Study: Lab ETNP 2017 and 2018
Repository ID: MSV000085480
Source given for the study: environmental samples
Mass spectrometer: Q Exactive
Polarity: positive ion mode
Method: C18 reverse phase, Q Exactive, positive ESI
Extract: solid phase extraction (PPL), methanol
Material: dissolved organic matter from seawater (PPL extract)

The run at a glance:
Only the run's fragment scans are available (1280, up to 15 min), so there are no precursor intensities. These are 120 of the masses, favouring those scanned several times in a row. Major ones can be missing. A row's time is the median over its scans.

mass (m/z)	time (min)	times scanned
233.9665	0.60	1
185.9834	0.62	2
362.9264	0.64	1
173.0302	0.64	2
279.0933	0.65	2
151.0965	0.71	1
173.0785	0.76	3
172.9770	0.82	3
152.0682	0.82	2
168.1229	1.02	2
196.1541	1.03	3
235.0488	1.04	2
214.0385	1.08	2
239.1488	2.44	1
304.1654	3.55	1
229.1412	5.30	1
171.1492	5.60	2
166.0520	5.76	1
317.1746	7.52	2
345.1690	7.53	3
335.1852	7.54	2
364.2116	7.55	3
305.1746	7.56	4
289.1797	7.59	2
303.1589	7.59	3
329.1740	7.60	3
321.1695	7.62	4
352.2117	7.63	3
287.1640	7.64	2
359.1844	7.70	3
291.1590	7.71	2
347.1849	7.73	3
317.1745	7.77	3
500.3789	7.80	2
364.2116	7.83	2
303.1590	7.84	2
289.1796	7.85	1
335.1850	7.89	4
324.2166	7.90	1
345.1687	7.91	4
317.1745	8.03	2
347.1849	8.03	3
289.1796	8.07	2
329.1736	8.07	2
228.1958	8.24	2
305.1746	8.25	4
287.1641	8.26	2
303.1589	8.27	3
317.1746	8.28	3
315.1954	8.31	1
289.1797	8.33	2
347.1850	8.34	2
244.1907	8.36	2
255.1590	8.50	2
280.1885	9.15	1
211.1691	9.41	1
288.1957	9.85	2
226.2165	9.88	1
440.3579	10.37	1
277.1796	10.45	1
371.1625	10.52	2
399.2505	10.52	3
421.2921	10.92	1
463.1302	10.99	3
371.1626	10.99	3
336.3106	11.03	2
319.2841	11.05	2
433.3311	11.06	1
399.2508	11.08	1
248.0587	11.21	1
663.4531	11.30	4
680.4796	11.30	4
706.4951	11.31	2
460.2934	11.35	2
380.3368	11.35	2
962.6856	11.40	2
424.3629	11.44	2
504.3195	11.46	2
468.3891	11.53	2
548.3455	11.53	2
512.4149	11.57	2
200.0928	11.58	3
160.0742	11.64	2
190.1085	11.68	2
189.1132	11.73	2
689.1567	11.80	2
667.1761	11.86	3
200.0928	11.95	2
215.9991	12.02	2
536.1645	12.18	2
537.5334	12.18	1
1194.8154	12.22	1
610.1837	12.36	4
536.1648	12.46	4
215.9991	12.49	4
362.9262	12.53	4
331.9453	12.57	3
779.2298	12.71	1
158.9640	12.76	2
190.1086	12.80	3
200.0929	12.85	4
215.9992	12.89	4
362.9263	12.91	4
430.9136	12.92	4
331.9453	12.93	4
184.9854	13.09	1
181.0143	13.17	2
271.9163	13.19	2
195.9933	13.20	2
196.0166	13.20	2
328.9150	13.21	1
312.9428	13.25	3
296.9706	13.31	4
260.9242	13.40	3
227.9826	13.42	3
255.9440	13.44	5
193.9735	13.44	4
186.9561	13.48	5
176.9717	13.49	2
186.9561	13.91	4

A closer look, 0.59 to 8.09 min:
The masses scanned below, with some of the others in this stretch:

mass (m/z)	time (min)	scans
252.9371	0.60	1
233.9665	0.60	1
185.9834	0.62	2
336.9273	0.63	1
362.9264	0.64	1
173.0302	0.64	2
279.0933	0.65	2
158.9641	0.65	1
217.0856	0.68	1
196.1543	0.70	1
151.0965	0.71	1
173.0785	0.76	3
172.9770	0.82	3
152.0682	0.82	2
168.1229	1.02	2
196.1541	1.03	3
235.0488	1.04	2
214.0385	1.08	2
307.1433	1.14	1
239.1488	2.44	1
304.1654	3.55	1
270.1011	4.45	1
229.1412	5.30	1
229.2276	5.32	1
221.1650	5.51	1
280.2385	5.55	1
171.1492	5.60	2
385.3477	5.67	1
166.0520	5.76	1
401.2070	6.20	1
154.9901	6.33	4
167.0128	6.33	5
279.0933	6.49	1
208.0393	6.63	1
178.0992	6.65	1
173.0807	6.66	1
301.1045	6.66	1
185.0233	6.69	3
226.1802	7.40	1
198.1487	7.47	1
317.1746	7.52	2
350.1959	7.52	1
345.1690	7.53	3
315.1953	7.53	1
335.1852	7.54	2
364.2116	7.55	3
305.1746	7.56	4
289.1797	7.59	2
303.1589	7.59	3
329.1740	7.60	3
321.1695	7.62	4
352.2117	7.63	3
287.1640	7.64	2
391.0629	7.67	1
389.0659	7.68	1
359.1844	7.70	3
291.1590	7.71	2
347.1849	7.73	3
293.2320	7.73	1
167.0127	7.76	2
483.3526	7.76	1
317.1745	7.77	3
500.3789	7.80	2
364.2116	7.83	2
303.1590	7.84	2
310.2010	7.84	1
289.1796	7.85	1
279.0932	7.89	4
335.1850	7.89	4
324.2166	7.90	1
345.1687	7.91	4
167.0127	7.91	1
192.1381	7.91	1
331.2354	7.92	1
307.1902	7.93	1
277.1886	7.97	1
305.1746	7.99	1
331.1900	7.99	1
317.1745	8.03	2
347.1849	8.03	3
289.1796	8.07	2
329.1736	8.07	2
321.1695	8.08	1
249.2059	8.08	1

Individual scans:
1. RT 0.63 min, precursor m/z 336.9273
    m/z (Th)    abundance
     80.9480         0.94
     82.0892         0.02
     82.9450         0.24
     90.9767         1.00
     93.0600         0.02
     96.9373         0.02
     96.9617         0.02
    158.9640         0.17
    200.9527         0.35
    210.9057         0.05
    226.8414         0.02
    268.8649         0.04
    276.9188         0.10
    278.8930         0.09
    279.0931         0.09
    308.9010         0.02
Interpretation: Reads as inorganic or metal-containing ion.

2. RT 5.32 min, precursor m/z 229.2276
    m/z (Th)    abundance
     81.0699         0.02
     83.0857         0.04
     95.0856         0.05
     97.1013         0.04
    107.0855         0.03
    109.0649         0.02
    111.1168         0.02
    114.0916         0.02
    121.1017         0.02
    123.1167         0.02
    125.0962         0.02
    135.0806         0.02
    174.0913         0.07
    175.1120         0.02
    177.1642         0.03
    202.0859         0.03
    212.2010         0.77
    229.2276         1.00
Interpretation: [M+H]+ of C13H28N2O; a weak lead is 13-aminotridecanamide, NCCCCCCCCCCCCC(N)=O or something close to it.
Peak assignments: 229.2276 C13H29N2O+ precursor; 212.2010 C13H26NO+ (loss of NH3); 97.1013 C7H13+; 95.0856 C7H11+; 83.0857 C6H11+

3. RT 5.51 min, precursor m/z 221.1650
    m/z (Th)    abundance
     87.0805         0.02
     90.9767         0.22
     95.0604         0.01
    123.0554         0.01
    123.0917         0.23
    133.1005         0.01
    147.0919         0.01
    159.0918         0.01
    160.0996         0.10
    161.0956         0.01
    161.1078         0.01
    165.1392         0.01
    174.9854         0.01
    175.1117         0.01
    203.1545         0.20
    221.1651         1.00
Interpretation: Ion C13H21N2O+, likely [M+H]+ of C13H20N2O; structure open.
Peak assignments: 221.1651 C13H21N2O+ precursor; 203.1545 C13H19N2+ (loss of H2O); 175.1117 C12H15O+ (loss of CH6N2); 161.1078 C10H13N2+ (loss of C3H8O); 160.0996 C10H12N2+•; 123.0917 C7H11N2+ (loss of C6H10O); 95.0604 C5H7N2+; 87.0805 C5H11O+

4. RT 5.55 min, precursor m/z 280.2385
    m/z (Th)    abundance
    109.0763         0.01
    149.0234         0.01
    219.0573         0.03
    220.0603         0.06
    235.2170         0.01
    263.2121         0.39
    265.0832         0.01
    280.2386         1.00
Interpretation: Best ion formula, uncertain: C16H30N3O+.
Peak assignments: 280.2386 C16H30N3O+ precursor; 263.2121 C16H27N2O+ (loss of NH3)

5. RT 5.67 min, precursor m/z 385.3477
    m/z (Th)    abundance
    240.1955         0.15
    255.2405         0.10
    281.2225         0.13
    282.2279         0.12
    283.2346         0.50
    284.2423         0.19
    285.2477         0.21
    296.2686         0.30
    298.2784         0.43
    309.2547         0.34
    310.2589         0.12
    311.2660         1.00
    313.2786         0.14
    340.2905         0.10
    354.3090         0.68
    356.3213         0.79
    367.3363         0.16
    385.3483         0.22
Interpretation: Neutral losses: H2O to 367.3363, C2H7N to 340.2905.

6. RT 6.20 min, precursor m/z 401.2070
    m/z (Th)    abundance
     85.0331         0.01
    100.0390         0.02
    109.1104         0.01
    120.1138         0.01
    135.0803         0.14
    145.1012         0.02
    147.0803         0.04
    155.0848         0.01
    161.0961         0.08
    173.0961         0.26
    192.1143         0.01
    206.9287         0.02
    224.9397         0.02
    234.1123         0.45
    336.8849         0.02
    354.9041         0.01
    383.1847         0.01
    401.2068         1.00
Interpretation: Ion C22H29N2O5+, likely [M+H]+ of C22H28N2O5; structure open.
Structure candidates for C22H28N2O5 [M+H]+, most likely first: CC(Cc1ccc(OCC2CNC(=O)O2)cc1)NCC(O)COc1ccccc1 (in silico): 0.20; other: 0.80
Peak assignments: 401.2068 C22H29N2O5+ precursor; 234.1123 C13H16NO3+; 173.0961 C12H13O+; 161.0961 C11H13O+; 147.0803 C10H11O+; 145.1012 C11H13+; 135.0803 C9H11O+; 100.0390 C4H6NO2+

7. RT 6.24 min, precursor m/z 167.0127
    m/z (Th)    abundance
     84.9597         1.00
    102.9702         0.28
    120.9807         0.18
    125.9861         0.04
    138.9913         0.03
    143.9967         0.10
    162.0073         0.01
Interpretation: Reads as inorganic or metal-containing ion.

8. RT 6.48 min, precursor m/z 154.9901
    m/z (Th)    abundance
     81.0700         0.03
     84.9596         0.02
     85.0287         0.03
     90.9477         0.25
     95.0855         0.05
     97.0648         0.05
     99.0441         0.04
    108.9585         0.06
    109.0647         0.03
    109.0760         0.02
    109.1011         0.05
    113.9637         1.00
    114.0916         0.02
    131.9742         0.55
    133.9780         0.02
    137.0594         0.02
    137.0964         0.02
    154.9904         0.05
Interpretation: Reads as iron adduct ion (FeC4H7N2O+).

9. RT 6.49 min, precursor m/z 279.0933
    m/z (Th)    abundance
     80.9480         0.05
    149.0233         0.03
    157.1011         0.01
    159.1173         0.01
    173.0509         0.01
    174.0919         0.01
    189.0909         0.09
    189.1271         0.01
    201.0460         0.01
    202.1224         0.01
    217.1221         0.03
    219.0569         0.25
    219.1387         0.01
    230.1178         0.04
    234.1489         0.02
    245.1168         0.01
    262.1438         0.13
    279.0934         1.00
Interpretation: Best ion formula, uncertain: C18H16OP+. A better scan would help confirm this.

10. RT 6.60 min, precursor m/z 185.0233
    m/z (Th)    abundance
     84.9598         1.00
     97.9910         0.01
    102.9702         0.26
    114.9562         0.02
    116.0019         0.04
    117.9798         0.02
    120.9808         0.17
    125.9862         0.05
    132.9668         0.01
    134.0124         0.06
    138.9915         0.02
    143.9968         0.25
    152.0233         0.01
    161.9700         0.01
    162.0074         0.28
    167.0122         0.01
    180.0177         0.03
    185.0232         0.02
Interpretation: Reads as calcium adduct ion (CaC5H9N2O3+).

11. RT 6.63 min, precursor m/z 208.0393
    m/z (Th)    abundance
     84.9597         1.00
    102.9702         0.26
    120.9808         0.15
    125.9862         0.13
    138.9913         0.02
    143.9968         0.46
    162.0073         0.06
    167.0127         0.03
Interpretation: Reads as calcium adduct ion (CaC7H10N3O2+).

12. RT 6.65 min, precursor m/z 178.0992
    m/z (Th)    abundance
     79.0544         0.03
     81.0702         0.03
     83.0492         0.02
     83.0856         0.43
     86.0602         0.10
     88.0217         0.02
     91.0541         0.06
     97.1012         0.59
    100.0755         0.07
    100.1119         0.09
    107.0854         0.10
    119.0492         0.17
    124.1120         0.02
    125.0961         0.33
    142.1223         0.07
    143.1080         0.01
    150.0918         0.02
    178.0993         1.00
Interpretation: [M+H]+ of C8H16ClNO; best candidate, uncertain: 8-chlorooctanamide, NC(=O)CCCCCCCCl.
Structure candidates for C8H16ClNO [M+H]+, most likely first: 8-chlorooctanamide, NC(=O)CCCCCCCCl: 0.64; other: 0.36
Peak assignments: 178.0993 C8H17ClNO+ precursor; 142.1223 C8H16NO+ (loss of HCl); 100.1119 C6H14N+ (loss of C2H3ClO); 100.0755 C5H10NO+ (loss of C3H7Cl); 97.1012 C7H13+ (loss of CH4ClNO); 86.0602 C4H8NO+ (loss of C4H9Cl); 83.0856 C6H11+ (loss of C2H6ClNO); 81.0702 C6H9+; 79.0544 C6H7+

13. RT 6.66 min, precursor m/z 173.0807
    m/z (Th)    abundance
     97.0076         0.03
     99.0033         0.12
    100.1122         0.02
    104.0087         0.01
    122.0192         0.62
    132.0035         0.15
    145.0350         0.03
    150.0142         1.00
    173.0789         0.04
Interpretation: The ion is C8H13O4+. Another ion of the same compound would help confirm this. Much of the strong signal is not assigned to this ion.

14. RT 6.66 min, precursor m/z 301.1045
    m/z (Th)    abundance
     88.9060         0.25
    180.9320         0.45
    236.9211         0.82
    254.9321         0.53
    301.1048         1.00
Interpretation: The ion is C12H22KO6+. Another ion of the same compound would help confirm this.

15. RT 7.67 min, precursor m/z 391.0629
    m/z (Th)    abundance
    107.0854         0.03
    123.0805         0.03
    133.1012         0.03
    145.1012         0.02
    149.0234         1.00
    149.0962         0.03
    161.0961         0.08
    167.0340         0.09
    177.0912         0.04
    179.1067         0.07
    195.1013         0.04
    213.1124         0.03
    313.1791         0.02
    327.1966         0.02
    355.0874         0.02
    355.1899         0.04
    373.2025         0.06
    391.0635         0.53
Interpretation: Tentative formulas, best first: C11H20O13P+ 0.41; C16H16NaO10+ 0.22; C22H15O5S+ 0.21.

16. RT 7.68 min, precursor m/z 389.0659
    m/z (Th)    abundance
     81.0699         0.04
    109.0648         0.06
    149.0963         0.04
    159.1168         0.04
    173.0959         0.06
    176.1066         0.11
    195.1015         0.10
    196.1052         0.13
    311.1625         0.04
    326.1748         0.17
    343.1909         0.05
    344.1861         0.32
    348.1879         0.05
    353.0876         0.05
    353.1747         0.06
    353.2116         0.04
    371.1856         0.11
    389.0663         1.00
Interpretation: Low-mass fragments fit 159.1168 C12H15+, 149.0963 C10H13O+, 109.0648 C7H9O+, 81.0699 C6H9+.

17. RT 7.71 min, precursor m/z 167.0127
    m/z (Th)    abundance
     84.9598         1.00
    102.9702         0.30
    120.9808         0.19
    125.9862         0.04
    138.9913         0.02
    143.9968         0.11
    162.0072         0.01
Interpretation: Reads as inorganic or metal-containing ion.

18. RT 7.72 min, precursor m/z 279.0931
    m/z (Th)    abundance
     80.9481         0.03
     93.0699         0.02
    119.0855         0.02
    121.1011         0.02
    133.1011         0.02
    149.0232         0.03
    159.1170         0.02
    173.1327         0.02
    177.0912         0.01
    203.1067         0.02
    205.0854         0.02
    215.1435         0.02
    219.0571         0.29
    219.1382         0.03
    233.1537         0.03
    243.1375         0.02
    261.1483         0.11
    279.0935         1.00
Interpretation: The ion is C18H16OP+.

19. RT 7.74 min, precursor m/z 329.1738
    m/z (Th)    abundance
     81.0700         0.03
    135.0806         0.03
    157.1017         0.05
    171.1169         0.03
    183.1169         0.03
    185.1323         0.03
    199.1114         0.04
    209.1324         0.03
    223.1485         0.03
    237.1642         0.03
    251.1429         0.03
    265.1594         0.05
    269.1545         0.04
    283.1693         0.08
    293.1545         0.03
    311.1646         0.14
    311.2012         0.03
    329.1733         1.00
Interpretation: The ion is C20H25O4+. A better scan would help confirm this.
Peak assignments: 329.1733 C20H25O4+ precursor; 311.1646 C20H23O3+ (loss of H2O); 293.1545 C20H21O2+ (loss of 2 H2O); 283.1693 C19H23O2+ (loss of CH2O2); 269.1545 C18H21O2+ (loss of C2H4O2); 265.1594 C19H21O+ (loss of CH2O2 + H2O); 251.1429 C18H19O+ (loss of C2H6O3); 237.1642 C18H21+ (loss of C2H4O4); 223.1485 C17H19+; 209.1324 C16H17+; 199.1114 C14H15O+; 185.1323 C14H17+; 183.1169 C14H15+; 171.1169 C13H15+; 157.1017 C12H13+; 135.0806 C9H11O+; 81.0700 C6H9+

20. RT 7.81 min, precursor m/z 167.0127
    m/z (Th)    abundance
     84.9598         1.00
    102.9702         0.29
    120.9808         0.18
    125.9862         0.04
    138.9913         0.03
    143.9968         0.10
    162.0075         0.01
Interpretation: Reads as inorganic or metal-containing ion.

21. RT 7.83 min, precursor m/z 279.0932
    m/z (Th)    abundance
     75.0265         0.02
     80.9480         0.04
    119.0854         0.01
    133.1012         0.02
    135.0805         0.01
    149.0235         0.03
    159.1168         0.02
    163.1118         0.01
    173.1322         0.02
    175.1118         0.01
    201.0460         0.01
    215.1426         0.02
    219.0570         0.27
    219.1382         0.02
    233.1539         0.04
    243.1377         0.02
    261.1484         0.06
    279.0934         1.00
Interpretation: The ion is C18H16OP+.

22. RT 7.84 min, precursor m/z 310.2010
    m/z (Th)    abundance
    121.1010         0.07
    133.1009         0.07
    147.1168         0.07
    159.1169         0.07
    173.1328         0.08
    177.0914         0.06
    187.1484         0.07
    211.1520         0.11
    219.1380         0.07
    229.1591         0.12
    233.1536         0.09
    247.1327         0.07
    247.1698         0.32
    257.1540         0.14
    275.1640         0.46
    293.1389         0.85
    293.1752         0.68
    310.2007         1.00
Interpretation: Ion C17H28NO4+, likely [M+NH4]+ of C17H24O4; structure open.
Peak assignments: 310.2007 C17H28NO4+ precursor; 293.1752 C17H25O4+ (loss of NH3); 275.1640 C17H23O3+ (loss of H2O + NH3); 257.1540 C17H21O2+ (loss of 2 H2O + NH3); 247.1698 C16H23O2+ (loss of CH5NO2); 247.1327 C15H19O3+; 233.1536 C15H21O2+ (loss of C2H7NO2); 229.1591 C16H21O+; 219.1380 C14H19O2+ (loss of C3H9NO2); 187.1484 C14H19+; 177.0914 C11H13O2+; 173.1328 C13H17+; 159.1169 C12H15+; 147.1168 C11H15+; 133.1009 C10H13+; 121.1010 C9H13+

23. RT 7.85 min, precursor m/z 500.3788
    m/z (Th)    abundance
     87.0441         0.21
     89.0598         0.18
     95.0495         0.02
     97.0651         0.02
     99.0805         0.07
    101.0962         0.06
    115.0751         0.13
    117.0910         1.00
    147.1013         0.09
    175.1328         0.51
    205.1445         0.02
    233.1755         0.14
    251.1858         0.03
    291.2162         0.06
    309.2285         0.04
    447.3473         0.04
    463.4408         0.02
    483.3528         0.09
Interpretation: Likely PPG (8), CC(O)COC(C)COC(C)COC(C)COC(C)COC(C)COC(C)COC(C)CO (C24H50O9, [M+NH4]+). Class: Organooxygen compounds.
Structure candidates for C24H50O9 [M+NH4]+, most likely first: PPG (8), CC(O)COC(C)COC(C)COC(C)COC(C)COC(C)COC(C)COC(C)CO: 0.76; OCCCOCCCOCCCOCCCOCCCOCCCOCCCOCCCO: 0.05; CC(O)COC(C)COC(C)COC(C)COCC(C)OCC(C)OCC(C)OCC(C)O: 0.04; other: 0.15
Peak assignments: 483.3528 C24H51O9+ (loss of NH3); 233.1755 C12H25O4+; 175.1328 C9H19O3+; 147.1013 C7H15O3+ (*COC(C)COC(C)CO); 117.0910 C6H13O2+; 115.0751 C6H11O2+; 101.0962 C6H13O+; 99.0805 C6H11O+; 89.0598 C4H9O2+ (*COC(C)CO); 87.0441 C4H7O2+

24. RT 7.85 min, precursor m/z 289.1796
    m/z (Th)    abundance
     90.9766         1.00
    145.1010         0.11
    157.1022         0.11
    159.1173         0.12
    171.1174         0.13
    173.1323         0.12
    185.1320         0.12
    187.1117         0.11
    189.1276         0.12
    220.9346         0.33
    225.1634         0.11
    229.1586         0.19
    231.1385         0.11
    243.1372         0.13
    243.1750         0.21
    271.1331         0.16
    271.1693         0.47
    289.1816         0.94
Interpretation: Neutral losses: H2O to 271.1693, CH2O2 to 243.1750, C2H6O to 243.1372, C2H4O2 to 229.1586. Low-mass fragments fit 173.1323 C13H17+, 171.1174 C13H15+, 159.1173 C12H15+, 145.1010 C11H13+.

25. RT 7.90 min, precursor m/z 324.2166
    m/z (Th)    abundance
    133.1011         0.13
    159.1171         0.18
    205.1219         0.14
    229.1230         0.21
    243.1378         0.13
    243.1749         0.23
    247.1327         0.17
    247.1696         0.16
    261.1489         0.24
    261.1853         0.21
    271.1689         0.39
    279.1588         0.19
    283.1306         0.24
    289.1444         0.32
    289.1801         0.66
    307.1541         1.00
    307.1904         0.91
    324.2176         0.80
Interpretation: Ion C18H30NO4+, likely [M+NH4]+ of C18H26O4; structure open.
Peak assignments: 324.2176 C18H30NO4+ precursor; 307.1904 C18H27O4+ (loss of NH3); 289.1801 C18H25O3+ (loss of H2O + NH3); 279.1588 C16H23O4+ (loss of C2H7N); 271.1689 C18H23O2+ (loss of 2 H2O + NH3); 261.1853 C17H25O2+ (loss of CH5NO2); 261.1489 C16H21O3+; 247.1696 C16H23O2+ (loss of C2H7NO2); 247.1327 C15H19O3+; 243.1749 C17H23O+; 243.1378 C16H19O2+; 229.1230 C15H17O2+; 205.1219 C13H17O2+; 159.1171 C12H15+; 133.1011 C10H13+

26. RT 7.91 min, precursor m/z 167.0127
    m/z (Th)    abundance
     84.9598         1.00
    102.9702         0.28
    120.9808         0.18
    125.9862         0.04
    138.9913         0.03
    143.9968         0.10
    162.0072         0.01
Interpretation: Reads as inorganic or metal-containing ion.

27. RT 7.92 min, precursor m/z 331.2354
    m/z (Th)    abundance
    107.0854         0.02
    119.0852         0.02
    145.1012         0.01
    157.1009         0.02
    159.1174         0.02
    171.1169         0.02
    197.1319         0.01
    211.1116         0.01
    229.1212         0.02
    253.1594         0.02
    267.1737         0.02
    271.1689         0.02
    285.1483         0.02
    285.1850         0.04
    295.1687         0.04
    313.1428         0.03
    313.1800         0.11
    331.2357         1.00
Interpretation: The ion is C18H32N2NaO2+. Another ion of the same compound would help confirm this.

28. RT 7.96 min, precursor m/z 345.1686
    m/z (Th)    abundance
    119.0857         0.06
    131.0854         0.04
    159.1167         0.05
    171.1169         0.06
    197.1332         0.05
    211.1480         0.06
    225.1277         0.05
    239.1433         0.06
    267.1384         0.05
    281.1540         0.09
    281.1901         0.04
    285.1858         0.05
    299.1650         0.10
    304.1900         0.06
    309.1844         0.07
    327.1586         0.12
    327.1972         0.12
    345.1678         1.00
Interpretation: The ion is C20H25O5+.
Peak assignments: 345.1678 C20H25O5+ precursor; 327.1586 C20H23O4+ (loss of H2O); 299.1650 C19H23O3+ (loss of CH2O2); 281.1540 C19H21O2+ (loss of CH2O2 + H2O); 267.1384 C18H19O2+ (loss of C2H6O3); 239.1433 C17H19O+; 225.1277 C16H17O+; 211.1480 C16H19+; 197.1332 C15H17+; 171.1169 C13H15+; 159.1167 C12H15+; 131.0854 C10H11+; 119.0857 C9H11+

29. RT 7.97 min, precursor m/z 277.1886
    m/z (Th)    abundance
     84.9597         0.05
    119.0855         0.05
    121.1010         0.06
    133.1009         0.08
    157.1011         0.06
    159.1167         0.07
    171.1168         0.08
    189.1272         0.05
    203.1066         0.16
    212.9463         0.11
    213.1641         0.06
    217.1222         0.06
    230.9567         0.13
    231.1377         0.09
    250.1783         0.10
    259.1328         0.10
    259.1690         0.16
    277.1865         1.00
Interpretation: Neutral losses: HCN to 250.1783. Low-mass fragments fit 121.1010 C9H13+.

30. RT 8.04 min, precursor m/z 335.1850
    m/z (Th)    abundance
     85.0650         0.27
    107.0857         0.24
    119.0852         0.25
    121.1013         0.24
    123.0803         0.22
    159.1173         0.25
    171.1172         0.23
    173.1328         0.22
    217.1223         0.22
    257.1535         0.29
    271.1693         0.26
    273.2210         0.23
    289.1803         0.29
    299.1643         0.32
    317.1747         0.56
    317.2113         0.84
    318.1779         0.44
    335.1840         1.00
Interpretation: Best ion formula, uncertain: C19H27O5+.
Peak assignments: 335.1840 C19H27O5+ precursor; 317.1747 C19H25O4+ (loss of H2O); 299.1643 C19H23O3+ (loss of 2 H2O); 289.1803 C18H25O3+ (loss of CH2O2); 271.1693 C18H23O2+ (loss of CH2O2 + H2O); 257.1535 C17H21O2+ (loss of C2H6O3); 217.1223 C14H17O2+; 173.1328 C13H17+; 171.1172 C13H15+; 159.1173 C12H15+; 123.0803 C8H11O+; 121.1013 C9H13+; 119.0852 C9H11+; 107.0857 C8H11+; 85.0650 C5H9O+

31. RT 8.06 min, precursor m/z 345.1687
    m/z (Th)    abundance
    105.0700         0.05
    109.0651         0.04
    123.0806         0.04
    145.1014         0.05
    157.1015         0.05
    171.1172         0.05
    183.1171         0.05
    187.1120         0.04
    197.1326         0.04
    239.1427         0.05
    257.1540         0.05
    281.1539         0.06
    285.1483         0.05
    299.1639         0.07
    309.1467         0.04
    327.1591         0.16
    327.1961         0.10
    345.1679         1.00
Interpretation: Best ion formula, uncertain: C20H25O5+.
Peak assignments: 345.1679 C20H25O5+ precursor; 327.1591 C20H23O4+ (loss of H2O); 299.1639 C19H23O3+ (loss of CH2O2); 285.1483 C18H21O3+ (loss of C2H4O2); 281.1539 C19H21O2+ (loss of CH2O2 + H2O); 257.1540 C17H21O2+ (loss of C3H4O3); 239.1427 C17H19O+; 197.1326 C15H17+; 187.1120 C13H15O+; 183.1171 C14H15+; 171.1172 C13H15+; 157.1015 C12H13+; 145.1014 C11H13+; 123.0806 C8H11O+; 109.0651 C7H9O+; 105.0700 C8H9+

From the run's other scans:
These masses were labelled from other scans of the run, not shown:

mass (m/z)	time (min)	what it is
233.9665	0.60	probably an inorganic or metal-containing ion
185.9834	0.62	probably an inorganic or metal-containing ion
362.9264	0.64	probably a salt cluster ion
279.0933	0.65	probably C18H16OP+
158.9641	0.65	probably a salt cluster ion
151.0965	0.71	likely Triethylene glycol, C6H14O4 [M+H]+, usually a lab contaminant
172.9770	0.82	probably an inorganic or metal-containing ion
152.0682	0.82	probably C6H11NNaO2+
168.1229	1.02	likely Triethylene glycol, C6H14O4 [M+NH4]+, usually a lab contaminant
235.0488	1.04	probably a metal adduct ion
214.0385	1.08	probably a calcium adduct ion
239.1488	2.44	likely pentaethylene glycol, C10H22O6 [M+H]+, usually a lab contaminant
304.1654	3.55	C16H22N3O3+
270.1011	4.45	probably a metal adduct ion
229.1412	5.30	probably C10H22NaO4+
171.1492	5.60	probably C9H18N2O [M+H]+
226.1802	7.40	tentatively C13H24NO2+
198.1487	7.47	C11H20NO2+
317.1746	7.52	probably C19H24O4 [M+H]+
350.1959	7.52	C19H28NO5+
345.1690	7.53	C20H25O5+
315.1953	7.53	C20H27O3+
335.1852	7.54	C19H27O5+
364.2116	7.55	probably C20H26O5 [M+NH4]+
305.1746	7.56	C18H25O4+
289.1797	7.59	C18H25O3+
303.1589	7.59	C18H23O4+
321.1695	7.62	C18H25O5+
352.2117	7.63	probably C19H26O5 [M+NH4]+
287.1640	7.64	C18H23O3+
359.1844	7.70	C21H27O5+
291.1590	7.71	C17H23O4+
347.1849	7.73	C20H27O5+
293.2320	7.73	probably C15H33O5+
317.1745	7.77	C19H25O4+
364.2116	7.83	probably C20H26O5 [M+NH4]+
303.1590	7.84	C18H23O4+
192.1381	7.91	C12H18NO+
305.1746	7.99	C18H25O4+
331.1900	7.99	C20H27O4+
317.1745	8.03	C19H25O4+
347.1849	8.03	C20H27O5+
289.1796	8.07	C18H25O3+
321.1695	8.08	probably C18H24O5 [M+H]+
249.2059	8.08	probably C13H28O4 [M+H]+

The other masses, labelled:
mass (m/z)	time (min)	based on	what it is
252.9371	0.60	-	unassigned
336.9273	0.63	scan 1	probably an inorganic or metal-containing ion
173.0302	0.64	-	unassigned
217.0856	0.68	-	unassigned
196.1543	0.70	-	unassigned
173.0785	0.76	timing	probably [M+Na]+ of the molecule that gives 151.0965 (likely Triethylene glycol), usually a lab contaminant
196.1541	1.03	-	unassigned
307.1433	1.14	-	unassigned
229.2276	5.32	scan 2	tentatively 13-aminotridecanamide or an isomer, C13H28N2O [M+H]+
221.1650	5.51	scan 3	probably C13H20N2O [M+H]+
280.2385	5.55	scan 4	tentatively C16H30N3O+
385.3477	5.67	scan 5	unassigned
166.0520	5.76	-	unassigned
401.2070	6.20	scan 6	probably C22H28N2O5 [M+H]+
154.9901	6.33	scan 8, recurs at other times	probably an iron adduct ion (perhaps background, or a peak's tail)
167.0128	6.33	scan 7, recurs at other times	probably an inorganic or metal-containing ion (perhaps background, or a peak's tail)
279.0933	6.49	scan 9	tentatively C18H16OP+
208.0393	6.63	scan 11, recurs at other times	probably a calcium adduct ion (perhaps background, or a peak's tail)
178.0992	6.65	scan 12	tentatively 8-chlorooctanamide, C8H16ClNO [M+H]+
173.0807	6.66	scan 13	probably C8H13O4+ (the spectrum may be mixed)
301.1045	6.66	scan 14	probably C12H22KO6+
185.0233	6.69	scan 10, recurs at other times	probably a calcium adduct ion (perhaps background, or a peak's tail)
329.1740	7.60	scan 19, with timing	probably [M+H-H2O]+ of the molecule that gives 364.2116 (C20H26O5)
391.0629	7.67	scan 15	unassigned
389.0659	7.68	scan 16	unassigned
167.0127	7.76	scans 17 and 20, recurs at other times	probably an inorganic or metal-containing ion (perhaps background, or a peak's tail)
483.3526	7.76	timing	probably [M+H]+ of the molecule that gives 500.3789 (likely PPG (8)), usually a lab contaminant
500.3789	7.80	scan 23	likely PPG (8), C24H50O9 [M+NH4]+, usually a lab contaminant
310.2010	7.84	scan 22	probably C17H24O4 [M+NH4]+
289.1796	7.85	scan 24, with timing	probably [M+H-H2O]+ of the molecule that gives 324.2166 (C18H26O4)
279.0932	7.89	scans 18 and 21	probably C18H16OP+
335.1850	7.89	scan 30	tentatively C19H27O5+
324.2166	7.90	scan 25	probably C18H26O4 [M+NH4]+
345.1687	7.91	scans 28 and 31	C20H25O5+
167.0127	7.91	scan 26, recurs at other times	probably an inorganic or metal-containing ion (perhaps background, or a peak's tail)
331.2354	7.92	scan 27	probably C18H32N2NaO2+
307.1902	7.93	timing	probably [M+H]+ of the molecule that gives 324.2166 (C18H26O4)
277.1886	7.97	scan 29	unassigned
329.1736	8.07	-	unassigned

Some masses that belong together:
- At 0.71 min, 2 masses probably come from one molecule, likely Triethylene glycol (C6H14O4), usually a lab contaminant: 151.0965 [M+H]+ and 173.0785 [M+Na]+.
- At 7.55 min, 2 masses probably come from one molecule, C20H26O5: 364.2116 [M+NH4]+ and 329.1740 [M+H-H2O]+.
- At 7.80 min, 2 masses probably come from one molecule, likely PPG (8) (C24H50O9), usually a lab contaminant: 500.3789 [M+NH4]+ and 483.3526 [M+H]+.
- At 7.90 min, 3 masses probably come from one molecule, C18H26O4: 324.2166 [M+NH4]+, 307.1902 [M+H]+ and 289.1796 [M+H-H2O]+.